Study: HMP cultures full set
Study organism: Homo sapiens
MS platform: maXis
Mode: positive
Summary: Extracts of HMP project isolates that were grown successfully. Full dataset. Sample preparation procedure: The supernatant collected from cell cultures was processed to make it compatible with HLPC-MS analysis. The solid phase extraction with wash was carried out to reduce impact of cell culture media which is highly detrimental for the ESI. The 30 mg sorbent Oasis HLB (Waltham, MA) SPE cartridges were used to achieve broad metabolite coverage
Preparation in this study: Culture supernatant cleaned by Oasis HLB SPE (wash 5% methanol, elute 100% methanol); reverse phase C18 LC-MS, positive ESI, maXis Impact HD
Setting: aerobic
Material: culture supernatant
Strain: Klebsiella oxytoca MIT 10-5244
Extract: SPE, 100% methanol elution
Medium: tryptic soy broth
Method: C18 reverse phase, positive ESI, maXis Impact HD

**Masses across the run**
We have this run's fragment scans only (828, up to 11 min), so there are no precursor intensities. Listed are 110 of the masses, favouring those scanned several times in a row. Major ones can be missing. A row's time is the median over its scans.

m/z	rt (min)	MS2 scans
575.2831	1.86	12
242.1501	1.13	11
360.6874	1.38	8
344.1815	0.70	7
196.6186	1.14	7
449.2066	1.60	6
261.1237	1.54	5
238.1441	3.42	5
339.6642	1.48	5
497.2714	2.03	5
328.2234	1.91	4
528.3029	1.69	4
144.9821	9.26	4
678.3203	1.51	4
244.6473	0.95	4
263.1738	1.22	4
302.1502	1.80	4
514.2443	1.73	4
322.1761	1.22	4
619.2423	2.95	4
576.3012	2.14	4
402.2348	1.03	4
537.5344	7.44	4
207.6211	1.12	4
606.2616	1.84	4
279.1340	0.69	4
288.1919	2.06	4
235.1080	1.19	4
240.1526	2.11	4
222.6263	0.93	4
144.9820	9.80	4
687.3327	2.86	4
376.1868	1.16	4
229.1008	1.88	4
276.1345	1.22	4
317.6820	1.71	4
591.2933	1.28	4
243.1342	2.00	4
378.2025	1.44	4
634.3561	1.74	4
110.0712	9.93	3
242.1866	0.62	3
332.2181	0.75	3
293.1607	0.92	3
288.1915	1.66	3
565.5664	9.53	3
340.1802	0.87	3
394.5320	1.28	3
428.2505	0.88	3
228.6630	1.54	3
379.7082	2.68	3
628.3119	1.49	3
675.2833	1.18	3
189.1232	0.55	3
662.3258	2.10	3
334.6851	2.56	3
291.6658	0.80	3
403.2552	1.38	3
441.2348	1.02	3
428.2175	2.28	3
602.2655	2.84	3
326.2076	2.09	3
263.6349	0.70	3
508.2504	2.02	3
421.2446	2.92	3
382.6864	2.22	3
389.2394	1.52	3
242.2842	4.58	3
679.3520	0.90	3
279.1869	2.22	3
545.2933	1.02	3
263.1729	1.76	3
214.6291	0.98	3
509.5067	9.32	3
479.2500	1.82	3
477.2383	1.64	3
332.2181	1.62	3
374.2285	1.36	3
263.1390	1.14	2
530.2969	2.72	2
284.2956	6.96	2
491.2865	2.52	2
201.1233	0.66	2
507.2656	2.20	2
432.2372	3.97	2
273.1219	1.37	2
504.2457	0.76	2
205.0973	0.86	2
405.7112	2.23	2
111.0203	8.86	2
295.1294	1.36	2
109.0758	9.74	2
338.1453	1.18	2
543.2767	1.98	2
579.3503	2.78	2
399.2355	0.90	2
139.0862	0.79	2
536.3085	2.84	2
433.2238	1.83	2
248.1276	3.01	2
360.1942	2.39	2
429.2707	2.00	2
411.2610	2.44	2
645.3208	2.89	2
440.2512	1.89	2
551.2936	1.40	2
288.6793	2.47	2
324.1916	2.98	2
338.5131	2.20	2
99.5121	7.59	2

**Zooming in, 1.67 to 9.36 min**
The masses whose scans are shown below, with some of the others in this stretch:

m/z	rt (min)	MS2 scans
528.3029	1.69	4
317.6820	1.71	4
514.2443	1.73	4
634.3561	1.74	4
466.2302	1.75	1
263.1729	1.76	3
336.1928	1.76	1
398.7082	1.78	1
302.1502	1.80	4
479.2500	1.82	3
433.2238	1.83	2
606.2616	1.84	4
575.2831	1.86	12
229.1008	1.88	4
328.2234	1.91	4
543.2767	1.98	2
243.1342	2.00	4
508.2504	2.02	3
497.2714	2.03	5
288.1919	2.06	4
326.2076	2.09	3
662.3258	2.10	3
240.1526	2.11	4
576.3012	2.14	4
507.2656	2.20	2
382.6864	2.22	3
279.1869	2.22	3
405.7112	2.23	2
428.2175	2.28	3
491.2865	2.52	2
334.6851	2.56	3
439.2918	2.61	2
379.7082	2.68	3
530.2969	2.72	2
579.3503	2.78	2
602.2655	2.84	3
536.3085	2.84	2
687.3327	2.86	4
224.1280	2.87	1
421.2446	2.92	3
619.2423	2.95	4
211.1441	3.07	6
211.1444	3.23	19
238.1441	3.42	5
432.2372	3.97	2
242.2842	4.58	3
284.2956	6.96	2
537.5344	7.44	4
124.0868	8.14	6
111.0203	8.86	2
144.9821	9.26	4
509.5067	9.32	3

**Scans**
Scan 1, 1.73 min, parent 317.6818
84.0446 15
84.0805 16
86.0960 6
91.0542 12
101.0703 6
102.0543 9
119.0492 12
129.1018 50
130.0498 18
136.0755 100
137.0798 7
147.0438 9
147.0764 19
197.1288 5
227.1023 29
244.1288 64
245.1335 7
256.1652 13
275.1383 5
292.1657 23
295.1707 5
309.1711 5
Low-mass fragments fit 102.0543 C4H8NO2+, 101.0703 C4H9N2O+, 91.0542 C7H7+, 86.0960 C5H12N+, 84.0805 C5H10N+, 84.0446 C4H6NO+. Formula: undetermined. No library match.

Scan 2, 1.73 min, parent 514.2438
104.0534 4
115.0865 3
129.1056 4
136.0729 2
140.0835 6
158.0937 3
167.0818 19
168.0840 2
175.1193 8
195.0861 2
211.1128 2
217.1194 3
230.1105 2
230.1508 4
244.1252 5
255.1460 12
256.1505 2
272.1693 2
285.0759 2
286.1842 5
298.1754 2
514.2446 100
Ion C21H36N7O6S+, likely [M+H]+ of C21H35N7O6S; structure open. A better scan would help confirm this. (p = 0.77).
Annotated peaks:
- 514.2446: precursor
- 285.0759: C9H13N6O3S+
- 272.1693: C11H22N5O3+
- 244.1252: C5H18N5O6+
- 217.1194: C10H13N6+
- 175.1193: C6H15N4O2+
- 167.0818: C8H11N2O2+
- 115.0865: C5H11N2O+
- 104.0534: C4H10NS+

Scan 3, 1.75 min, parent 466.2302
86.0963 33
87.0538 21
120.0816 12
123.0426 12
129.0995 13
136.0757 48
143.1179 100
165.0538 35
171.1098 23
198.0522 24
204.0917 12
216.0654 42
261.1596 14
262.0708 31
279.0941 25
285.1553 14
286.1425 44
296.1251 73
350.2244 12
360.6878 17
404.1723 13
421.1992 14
Ion C21H32N5O7+, likely [M+H]+ of C21H31N5O7; structure open. A better scan would help confirm this. (p = 0.72).
Annotated peaks:
- 286.1425: C17H20NO3+
- 285.1553: C12H21N4O4+
- 279.0941: C8H15N4O7+
- 262.0708: C13H12NO5+
- 261.1596: C15H21N2O2+
- 216.0654: C12H10NO3+
- 204.0917: C16H12+•
- 165.0538: C9H9O3+
- 143.1179: C7H15N2O+
- 136.0757: C8H10NO+
- 120.0816: C8H10N+
- 86.0963: C5H12N+
Chance of each structure for C21H31N5O7 [M+H]+:
- 0.12 CC(C)CC(NC(=O)CN)C(=O)NC(CC(N)=O)C(=O)NC(Cc1ccc(O)cc1)C(=O)O (in silico)
- 0.88 none of these

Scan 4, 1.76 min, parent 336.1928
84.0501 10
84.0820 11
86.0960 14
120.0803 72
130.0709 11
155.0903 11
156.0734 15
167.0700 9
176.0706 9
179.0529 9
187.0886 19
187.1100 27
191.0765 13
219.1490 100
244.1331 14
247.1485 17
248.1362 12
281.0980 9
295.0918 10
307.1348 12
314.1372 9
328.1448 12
Ion C17H26N3O4+, likely [M+H]+ of C17H25N3O4; structure open. A better scan would help confirm this. (p = 0.90).
Annotated peaks:
- 244.1331: C15H18NO2+
- 219.1490: C13H19N2O+
- 176.0706: C10H10NO2+
- 167.0700: C9H11O3+
- 120.0803: C8H10N+
- 86.0960: C5H12N+

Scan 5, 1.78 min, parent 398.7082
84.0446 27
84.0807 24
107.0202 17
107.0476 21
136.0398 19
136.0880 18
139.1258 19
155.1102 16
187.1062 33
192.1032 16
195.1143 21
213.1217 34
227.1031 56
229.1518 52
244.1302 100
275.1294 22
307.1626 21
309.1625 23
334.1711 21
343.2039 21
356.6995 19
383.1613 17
Low-mass fragments fit 84.0807 C5H10N+, 84.0446 C4H6NO+. Formula: undetermined. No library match.

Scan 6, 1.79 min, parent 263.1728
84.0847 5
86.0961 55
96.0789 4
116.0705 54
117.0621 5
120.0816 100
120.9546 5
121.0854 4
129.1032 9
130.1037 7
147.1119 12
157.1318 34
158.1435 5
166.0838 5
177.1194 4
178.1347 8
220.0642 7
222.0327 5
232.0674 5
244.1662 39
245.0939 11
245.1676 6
Low-mass fragments fit 147.1119 C6H15N2O2+, 116.0705 C5H10NO2+, 86.0961 C5H12N+. Formula: undetermined. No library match.

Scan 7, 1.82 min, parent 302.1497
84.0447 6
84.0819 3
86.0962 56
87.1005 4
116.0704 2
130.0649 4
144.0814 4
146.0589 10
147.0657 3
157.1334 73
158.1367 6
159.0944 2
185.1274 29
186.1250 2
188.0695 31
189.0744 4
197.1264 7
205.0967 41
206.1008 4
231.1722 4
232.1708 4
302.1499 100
Ion formula C16H20N3O3+; adduct and structure open. (p = 0.92). Likely class: Carboxylic acids and derivatives.
Annotated peaks:
- 302.1499: precursor
- 205.0967: C11H13N2O2+
- 197.1264: C10H17N2O2+
- 188.0695: C11H10NO2+
- 146.0589: C9H8NO+
- 144.0814: C10H10N+
- 130.0649: C9H8N+
- 86.0962: C5H12N+
- 84.0447: C4H6NO+

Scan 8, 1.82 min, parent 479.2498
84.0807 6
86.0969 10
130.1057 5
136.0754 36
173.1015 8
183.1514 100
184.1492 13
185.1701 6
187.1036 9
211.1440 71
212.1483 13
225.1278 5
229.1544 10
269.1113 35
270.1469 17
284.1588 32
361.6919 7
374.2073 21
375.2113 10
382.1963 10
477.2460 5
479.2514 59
Ion C23H35N4O7+, likely [M+H]+ of C23H34N4O7; structure open. (p = 0.97). Likely class: Polypeptides.
Annotated peaks:
- 382.1963: C18H28N3O6+
- 374.2073: C20H28N3O4+
- 284.1588: C13H22N3O4+
- 269.1113: C12H17N2O5+
- 229.1544: C11H21N2O3+
- 225.1278: C16H17O+
- 211.1440: C11H19N2O2+
- 173.1015: C6H13N4O2+
- 136.0754: C8H10NO+
- 86.0969: C5H12N+
- 84.0807: C5H10N+
Chance of each structure for C23H34N4O7 [M+H]+:
- 0.06 CCC(C)C(NC(=O)C1CCCN1)C(=O)NC(Cc1ccc(O)cc1)C(=O)NC(CO)C(=O)O (in silico)
- 0.04 CC(C)CC(NC(=O)C1CCCN1)C(=O)NC(Cc1ccc(O)cc1)C(=O)NC(CO)C(=O)O (in silico)
- 0.90 none of these

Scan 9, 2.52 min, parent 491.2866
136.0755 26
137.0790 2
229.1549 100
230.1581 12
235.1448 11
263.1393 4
Ion formula C25H39N4O6+; adduct and structure open. (p = 0.99).
Annotated peaks:
- 235.1448: C13H19N2O2+
- 229.1549: C11H21N2O3+
- 136.0755: C8H10NO+

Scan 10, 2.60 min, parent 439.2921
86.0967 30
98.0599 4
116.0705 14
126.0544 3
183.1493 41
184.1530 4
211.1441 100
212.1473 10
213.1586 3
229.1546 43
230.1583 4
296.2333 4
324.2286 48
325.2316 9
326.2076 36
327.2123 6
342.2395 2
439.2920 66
Ion C22H39N4O5+, likely [M+H]+ of C22H38N4O5; structure open. (p = 0.98).
Annotated peaks:
- 439.2920: precursor
- 326.2076: C16H28N3O4+
- 229.1546: C11H21N2O3+
- 211.1441: C11H19N2O2+
- 183.1493: C10H19N2O+
- 116.0705: C5H10NO2+
- 98.0599: C5H8NO+
- 86.0967: C5H12N+
Chance of each structure for C22H38N4O5 [M+H]+:
- 0.07 CC(C)CC(N)C(=O)N1CCCC1C(=O)NC(CC(C)C)C(=O)N1CCCC1C(=O)O (in silico)
- 0.04 CCC(C)C(N)C(=O)N1CCCC1C(=O)NC(CC(C)C)C(=O)N1CCCC1C(=O)O (in silico)
- 0.03 CCC(C)C(NC(=O)C1CCCN1C(=O)C(N)CC(C)C)C(=O)N1CCCC1C(=O)O (in silico)
- 0.86 none of these

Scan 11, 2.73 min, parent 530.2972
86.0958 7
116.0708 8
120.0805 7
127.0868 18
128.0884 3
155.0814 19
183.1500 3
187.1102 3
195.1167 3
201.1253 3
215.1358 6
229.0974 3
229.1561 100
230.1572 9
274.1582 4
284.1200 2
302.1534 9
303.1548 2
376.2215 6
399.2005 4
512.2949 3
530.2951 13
Ion C27H40N5O6+, likely [M+H]+ of C27H39N5O6; structure open. (p = 0.95).
Annotated peaks:
- 530.2951: precursor
- 376.2215: C20H30N3O4+
- 229.1561: C14H19N3+•
- 155.0814: C7H11N2O2+
- 127.0868: C6H11N2O+
- 120.0805: C8H10N+
- 116.0708: C5H10NO2+
- 86.0958: C5H12N+
Chance of each structure for C27H39N5O6 [M+H]+:
- 0.45 CCC(C)C(NC(=O)C1CCCN1C(=O)C(Cc1ccccc1)NC(=O)C1CCCN1C(=O)CN)C(=O)O
- 0.14 CC(C)CC(NC(=O)C1CCCN1C(=O)C(Cc1ccccc1)NC(=O)C1CCCN1C(=O)CN)C(=O)O
- 0.41 none of these

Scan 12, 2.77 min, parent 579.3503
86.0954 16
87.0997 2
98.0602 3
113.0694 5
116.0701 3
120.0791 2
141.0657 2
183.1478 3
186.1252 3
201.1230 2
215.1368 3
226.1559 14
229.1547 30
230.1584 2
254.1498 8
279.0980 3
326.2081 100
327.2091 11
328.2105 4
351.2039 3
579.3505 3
Ion C28H47N6O7+, likely [M+H]+ of C28H46N6O7; structure open. (p = 0.97).
Annotated peaks:
- 579.3505: precursor
- 254.1498: C12H20N3O3+
- 229.1547: C11H21N2O3+
- 86.0954: C5H12N+

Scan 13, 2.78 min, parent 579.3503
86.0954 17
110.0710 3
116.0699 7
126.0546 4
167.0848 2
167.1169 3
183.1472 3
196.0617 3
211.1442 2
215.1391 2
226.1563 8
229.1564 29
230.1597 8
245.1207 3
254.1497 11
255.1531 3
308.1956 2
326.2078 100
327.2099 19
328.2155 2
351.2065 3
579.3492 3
Ion C28H47N6O7+, likely [M+H]+ of C28H46N6O7; structure open. (p = 0.97).
Annotated peaks:
- 579.3492: precursor
- 254.1497: C12H20N3O3+
- 116.0699: C5H10NO2+
- 86.0954: C5H12N+

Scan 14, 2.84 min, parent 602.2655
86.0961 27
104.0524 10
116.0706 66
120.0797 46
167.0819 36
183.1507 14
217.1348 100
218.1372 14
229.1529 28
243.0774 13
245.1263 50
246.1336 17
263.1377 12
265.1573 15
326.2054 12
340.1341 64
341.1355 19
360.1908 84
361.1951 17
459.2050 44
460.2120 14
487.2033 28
Ion C29H40N5O7S+, likely [M+H]+ of C29H39N5O7S; structure open. (p = 0.97). Likely class: Polypeptides.
Annotated peaks:
- 459.2050: C23H31N4O4S+
- 326.2054: C16H28N3O4+
- 263.1377: C14H19N2O3+
- 229.1529: C11H21N2O3+
- 167.0819: C8H11N2O2+
- 120.0797: C8H10N+
- 116.0706: C5H10NO2+
- 104.0524: C4H10NS+
- 86.0961: C5H12N+
Chance of each structure for C29H39N5O7S [M+H]+:
- 0.21 CSCCC(NC(=O)C1CCC(=O)N1)C(=O)N1CCCC1C(=O)NC(Cc1ccccc1)C(=O)N1CCCC1C(=O)O (in silico)
- 0.79 none of these

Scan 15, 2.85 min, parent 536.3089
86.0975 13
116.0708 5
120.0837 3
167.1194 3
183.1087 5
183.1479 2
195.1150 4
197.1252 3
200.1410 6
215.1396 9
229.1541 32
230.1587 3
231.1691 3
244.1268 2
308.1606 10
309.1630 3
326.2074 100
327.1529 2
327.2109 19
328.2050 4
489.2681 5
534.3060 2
Ion C26H42N5O7+, likely [M+H]+ of C26H41N5O7; structure open. (p = 0.94).
Annotated peaks:
- 489.2681: C25H37N4O6+
- 326.2074: C16H28N3O4+
- 308.1606: C15H22N3O4+
- 229.1541: C11H21N2O3+
- 215.1396: C10H19N2O3+
- 183.1087: C4H15N4O4+
- 116.0708: C5H10NO2+
Chance of each structure for C26H41N5O7 [M+H]+:
- 0.10 CCC(C)C(NC(=O)C1CCCN1C(=O)C1CCCN1C(=O)C(NC(=O)C1CCC(=O)N1)C(C)C)C(=O)O (in silico)
- 0.06 CC(C)CC(NC(=O)C1CCCN1C(=O)C1CCCN1C(=O)C(NC(=O)C1CCC(=O)N1)C(C)C)C(=O)O (in silico)
- 0.84 none of these

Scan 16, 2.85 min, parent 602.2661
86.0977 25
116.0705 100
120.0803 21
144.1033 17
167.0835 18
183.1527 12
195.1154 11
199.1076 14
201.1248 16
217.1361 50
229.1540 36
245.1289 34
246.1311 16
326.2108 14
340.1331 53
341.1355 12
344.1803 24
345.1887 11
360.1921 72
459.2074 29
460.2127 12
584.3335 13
Ion C29H40N5O7S+, likely [M+H]+ of C29H39N5O7S; structure open. (p = 0.94).
Annotated peaks:
- 245.1289: C14H17N2O2+
- 229.1540: C11H21N2O3+
- 217.1361: C10H21N2OS+
- 201.1248: C12H15N3+•
- 199.1076: C9H15N2O3+
- 167.0835: C5H15N2O2S+
- 120.0803: C8H10N+
- 116.0705: C5H10NO2+
Chance of each structure for C29H39N5O7S [M+H]+:
- 0.21 CSCCC(NC(=O)C1CCC(=O)N1)C(=O)N1CCCC1C(=O)NC(Cc1ccccc1)C(=O)N1CCCC1C(=O)O (in silico)
- 0.79 none of these

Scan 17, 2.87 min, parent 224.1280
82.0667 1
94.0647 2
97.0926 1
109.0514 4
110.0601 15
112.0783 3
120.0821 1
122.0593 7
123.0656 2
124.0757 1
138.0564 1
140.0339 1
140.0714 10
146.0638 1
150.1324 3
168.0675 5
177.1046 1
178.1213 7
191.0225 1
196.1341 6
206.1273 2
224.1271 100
Ion formula C12H18NO3+; adduct and structure open. (p = 0.96).
Annotated peaks:
- 224.1271: precursor
- 196.1341: C11H18NO2+
- 178.1213: C11H16NO+
- 140.0714: C7H10NO2+
- 140.0339: C6H6NO3+
- 124.0757: C7H10NO+
- 122.0593: C7H8NO+
- 110.0601: C6H8NO+
- 109.0514: C6H7NO+•
- 94.0647: C6H8N+

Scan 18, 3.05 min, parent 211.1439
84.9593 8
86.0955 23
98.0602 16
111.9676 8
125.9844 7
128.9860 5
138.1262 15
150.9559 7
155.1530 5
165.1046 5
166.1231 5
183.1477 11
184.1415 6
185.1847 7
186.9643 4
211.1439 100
Ion formula C11H19N2O2+; adduct and structure open. (p = 0.99).
Annotated peaks:
- 211.1439: precursor
- 183.1477: C10H19N2O+
- 166.1231: C10H16NO+
- 155.1530: C9H19N2+
- 138.1262: C9H16N+
- 98.0602: C5H8NO+
- 86.0955: C5H12N+
Chance of each structure for C11H18N2O2 [M+H]+:
- 0.10 Cyclo(proline-leucine), CC(C)CC1NC(=O)C2CCCN2C1=O
- 0.10 CCCCC1NC(=O)C2CCCN2C1=O
- 0.80 none of these

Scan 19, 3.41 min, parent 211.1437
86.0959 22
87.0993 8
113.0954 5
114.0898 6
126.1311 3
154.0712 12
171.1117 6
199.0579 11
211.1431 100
Ion C11H19N2O2+, likely [M+H]+ of C11H18N2O2; structure open. (p = 0.97).
Annotated peaks:
- 211.1431: precursor
- 171.1117: C8H15N2O2+
- 114.0898: C6H12NO+
- 113.0954: C7H13O+
- 86.0959: C5H12N+
Chance of each structure for C11H18N2O2 [M+H]+:
- 0.36 Cyclo(proline-leucine), CC(C)CC1NC(=O)C2CCCN2C1=O
- 0.64 none of these

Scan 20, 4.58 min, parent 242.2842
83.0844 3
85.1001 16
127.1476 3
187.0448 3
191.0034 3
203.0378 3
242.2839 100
Ion formula C16H36N+; adduct and structure open. (p = 1.00).
Annotated peaks:
- 242.2839: precursor
- 127.1476: C9H19+
- 85.1001: C6H13+
- 83.0844: C6H11+

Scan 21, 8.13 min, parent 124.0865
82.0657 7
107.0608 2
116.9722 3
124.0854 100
Ion C6H10N3+, likely [M+H]+ of C6H9N3; structure open. (p = 0.97).
Annotated peaks:
- 124.0854: precursor
- 107.0608: C6H7N2+
- 82.0657: C5H8N+
Chance of each structure for C6H9N3 [M+H]+:
- 0.38 2-amino-4,6-dimethylpyrimidine, Cc1cc(C)nc(N)n1
- 0.08 (3-methyl-3,4-dihydro-2H-pyrrol-5-yl)cyanamide, CC1CN=C(NC#N)C1
- 0.04 4-methyl-6-methylidene-1H-pyrimidin-2-amine, C=C1C=C(C)N=C(N)N1
- 0.50 none of these

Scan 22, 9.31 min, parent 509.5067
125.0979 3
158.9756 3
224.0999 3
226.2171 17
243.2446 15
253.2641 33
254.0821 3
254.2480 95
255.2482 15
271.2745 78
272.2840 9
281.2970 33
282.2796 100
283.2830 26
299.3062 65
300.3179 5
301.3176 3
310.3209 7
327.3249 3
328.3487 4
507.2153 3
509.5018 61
Ion C32H65N2O2+, likely [M+H]+ of C32H64N2O2; structure open. (p = 0.92).
Annotated peaks:
- 509.5018: precursor
- 299.3062: C18H39N2O+
- 282.2796: C18H36NO+
- 271.2745: C16H35N2O+
- 254.2480: C16H32NO+
- 253.2641: C16H33N2+
- 226.2171: C14H28NO+
Chance of each structure for C32H64N2O2 [M+H]+:
- 0.50 N-[2-(tetradecanoylamino)ethyl]hexadecanamide, CCCCCCCCCCCCCCCC(=O)NCCNC(=O)CCCCCCCCCCCCC
- 0.50 none of these

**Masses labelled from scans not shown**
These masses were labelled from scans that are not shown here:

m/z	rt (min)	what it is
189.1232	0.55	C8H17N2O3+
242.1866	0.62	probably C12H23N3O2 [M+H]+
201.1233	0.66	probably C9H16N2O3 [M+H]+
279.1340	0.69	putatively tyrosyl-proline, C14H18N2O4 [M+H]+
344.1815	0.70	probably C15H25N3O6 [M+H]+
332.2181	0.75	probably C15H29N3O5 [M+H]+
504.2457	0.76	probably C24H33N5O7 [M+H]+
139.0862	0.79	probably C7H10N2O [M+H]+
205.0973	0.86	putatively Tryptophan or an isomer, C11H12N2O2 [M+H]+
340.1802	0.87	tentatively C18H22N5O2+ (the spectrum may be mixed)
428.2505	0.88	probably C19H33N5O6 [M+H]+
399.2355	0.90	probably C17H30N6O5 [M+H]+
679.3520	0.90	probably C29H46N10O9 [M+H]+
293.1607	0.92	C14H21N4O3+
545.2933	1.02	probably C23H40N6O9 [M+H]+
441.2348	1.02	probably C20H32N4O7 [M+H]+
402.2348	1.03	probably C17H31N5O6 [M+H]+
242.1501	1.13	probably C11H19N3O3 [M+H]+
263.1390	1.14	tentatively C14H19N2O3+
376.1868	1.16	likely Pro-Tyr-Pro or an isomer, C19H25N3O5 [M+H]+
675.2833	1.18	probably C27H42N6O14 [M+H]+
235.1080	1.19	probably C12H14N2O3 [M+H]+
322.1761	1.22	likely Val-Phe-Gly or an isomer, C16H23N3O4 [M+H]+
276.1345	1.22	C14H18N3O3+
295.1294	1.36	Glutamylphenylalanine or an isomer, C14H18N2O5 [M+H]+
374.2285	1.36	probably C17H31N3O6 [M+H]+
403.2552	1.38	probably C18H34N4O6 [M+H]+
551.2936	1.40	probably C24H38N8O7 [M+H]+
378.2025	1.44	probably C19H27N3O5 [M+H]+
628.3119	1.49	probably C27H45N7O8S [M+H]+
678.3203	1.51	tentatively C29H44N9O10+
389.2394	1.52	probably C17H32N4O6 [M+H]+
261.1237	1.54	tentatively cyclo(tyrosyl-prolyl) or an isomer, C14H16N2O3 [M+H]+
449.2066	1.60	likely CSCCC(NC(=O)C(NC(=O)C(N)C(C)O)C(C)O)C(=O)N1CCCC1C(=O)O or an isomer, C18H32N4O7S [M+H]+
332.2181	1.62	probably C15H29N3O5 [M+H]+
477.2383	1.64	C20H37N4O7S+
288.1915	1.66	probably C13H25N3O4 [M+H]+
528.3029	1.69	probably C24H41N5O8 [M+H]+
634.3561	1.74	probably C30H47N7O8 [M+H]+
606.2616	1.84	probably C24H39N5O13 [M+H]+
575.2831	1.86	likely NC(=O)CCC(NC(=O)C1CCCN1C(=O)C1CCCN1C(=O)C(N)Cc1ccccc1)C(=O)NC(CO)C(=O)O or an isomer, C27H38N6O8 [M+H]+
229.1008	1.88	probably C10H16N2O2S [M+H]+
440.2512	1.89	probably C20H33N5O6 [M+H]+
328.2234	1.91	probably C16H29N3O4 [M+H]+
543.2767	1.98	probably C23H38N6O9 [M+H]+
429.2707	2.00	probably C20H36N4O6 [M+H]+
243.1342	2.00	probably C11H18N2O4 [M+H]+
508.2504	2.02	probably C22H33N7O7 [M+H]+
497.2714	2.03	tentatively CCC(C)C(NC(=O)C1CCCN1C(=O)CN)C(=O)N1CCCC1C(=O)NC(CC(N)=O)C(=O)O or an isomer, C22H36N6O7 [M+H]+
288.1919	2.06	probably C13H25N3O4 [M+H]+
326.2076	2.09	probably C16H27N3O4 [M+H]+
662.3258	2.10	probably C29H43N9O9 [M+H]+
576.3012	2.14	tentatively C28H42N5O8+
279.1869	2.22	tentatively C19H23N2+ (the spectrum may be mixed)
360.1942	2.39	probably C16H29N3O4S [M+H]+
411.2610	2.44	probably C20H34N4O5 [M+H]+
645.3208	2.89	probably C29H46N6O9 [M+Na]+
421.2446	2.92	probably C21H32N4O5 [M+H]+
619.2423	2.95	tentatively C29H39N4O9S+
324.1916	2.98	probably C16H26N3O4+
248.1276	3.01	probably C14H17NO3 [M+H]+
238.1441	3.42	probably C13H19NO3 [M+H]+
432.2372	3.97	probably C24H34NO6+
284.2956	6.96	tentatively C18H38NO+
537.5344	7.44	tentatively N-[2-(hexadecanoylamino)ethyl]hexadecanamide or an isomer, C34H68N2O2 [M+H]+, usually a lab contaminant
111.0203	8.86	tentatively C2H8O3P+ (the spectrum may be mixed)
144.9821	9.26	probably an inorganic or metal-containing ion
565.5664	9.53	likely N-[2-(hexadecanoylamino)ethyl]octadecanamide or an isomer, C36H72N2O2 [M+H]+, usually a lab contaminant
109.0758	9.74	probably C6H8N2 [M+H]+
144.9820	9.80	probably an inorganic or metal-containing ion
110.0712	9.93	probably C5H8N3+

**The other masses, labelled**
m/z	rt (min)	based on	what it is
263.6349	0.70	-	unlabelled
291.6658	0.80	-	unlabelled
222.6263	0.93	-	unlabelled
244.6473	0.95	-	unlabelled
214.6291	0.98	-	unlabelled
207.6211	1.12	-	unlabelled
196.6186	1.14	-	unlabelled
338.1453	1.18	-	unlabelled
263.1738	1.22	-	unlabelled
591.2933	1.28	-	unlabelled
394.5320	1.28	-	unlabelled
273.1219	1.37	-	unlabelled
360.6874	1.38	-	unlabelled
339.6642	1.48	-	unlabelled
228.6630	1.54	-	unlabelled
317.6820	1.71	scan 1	unlabelled
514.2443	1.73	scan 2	probably C21H35N7O6S [M+H]+
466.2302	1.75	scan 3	probably C21H31N5O7 [M+H]+
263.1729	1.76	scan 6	unlabelled
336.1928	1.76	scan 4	probably C17H25N3O4 [M+H]+
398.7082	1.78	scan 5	unlabelled
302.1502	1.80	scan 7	C16H20N3O3+
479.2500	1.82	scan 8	probably C23H34N4O7 [M+H]+
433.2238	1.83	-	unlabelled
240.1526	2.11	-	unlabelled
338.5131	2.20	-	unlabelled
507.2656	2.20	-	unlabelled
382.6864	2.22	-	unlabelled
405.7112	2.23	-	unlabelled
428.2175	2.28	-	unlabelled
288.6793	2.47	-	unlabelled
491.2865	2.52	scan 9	C25H39N4O6+
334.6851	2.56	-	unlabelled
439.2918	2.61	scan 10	probably C22H38N4O5 [M+H]+
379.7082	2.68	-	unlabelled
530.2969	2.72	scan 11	probably C27H39N5O6 [M+H]+
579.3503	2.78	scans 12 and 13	probably C28H46N6O7 [M+H]+
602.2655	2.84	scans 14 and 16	probably C29H39N5O7S [M+H]+
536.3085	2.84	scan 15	probably C26H41N5O7 [M+H]+
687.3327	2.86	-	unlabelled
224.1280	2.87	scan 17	C12H18NO3+
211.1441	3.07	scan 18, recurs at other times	C11H19N2O2+ (perhaps background, or a peak's tail)
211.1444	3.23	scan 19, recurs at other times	probably C11H18N2O2 [M+H]+ (perhaps background, or a peak's tail)
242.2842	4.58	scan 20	C16H36N+
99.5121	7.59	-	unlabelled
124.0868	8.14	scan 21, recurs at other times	probably C6H9N3 [M+H]+ (perhaps background, or a peak's tail)
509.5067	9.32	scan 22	probably C32H64N2O2 [M+H]+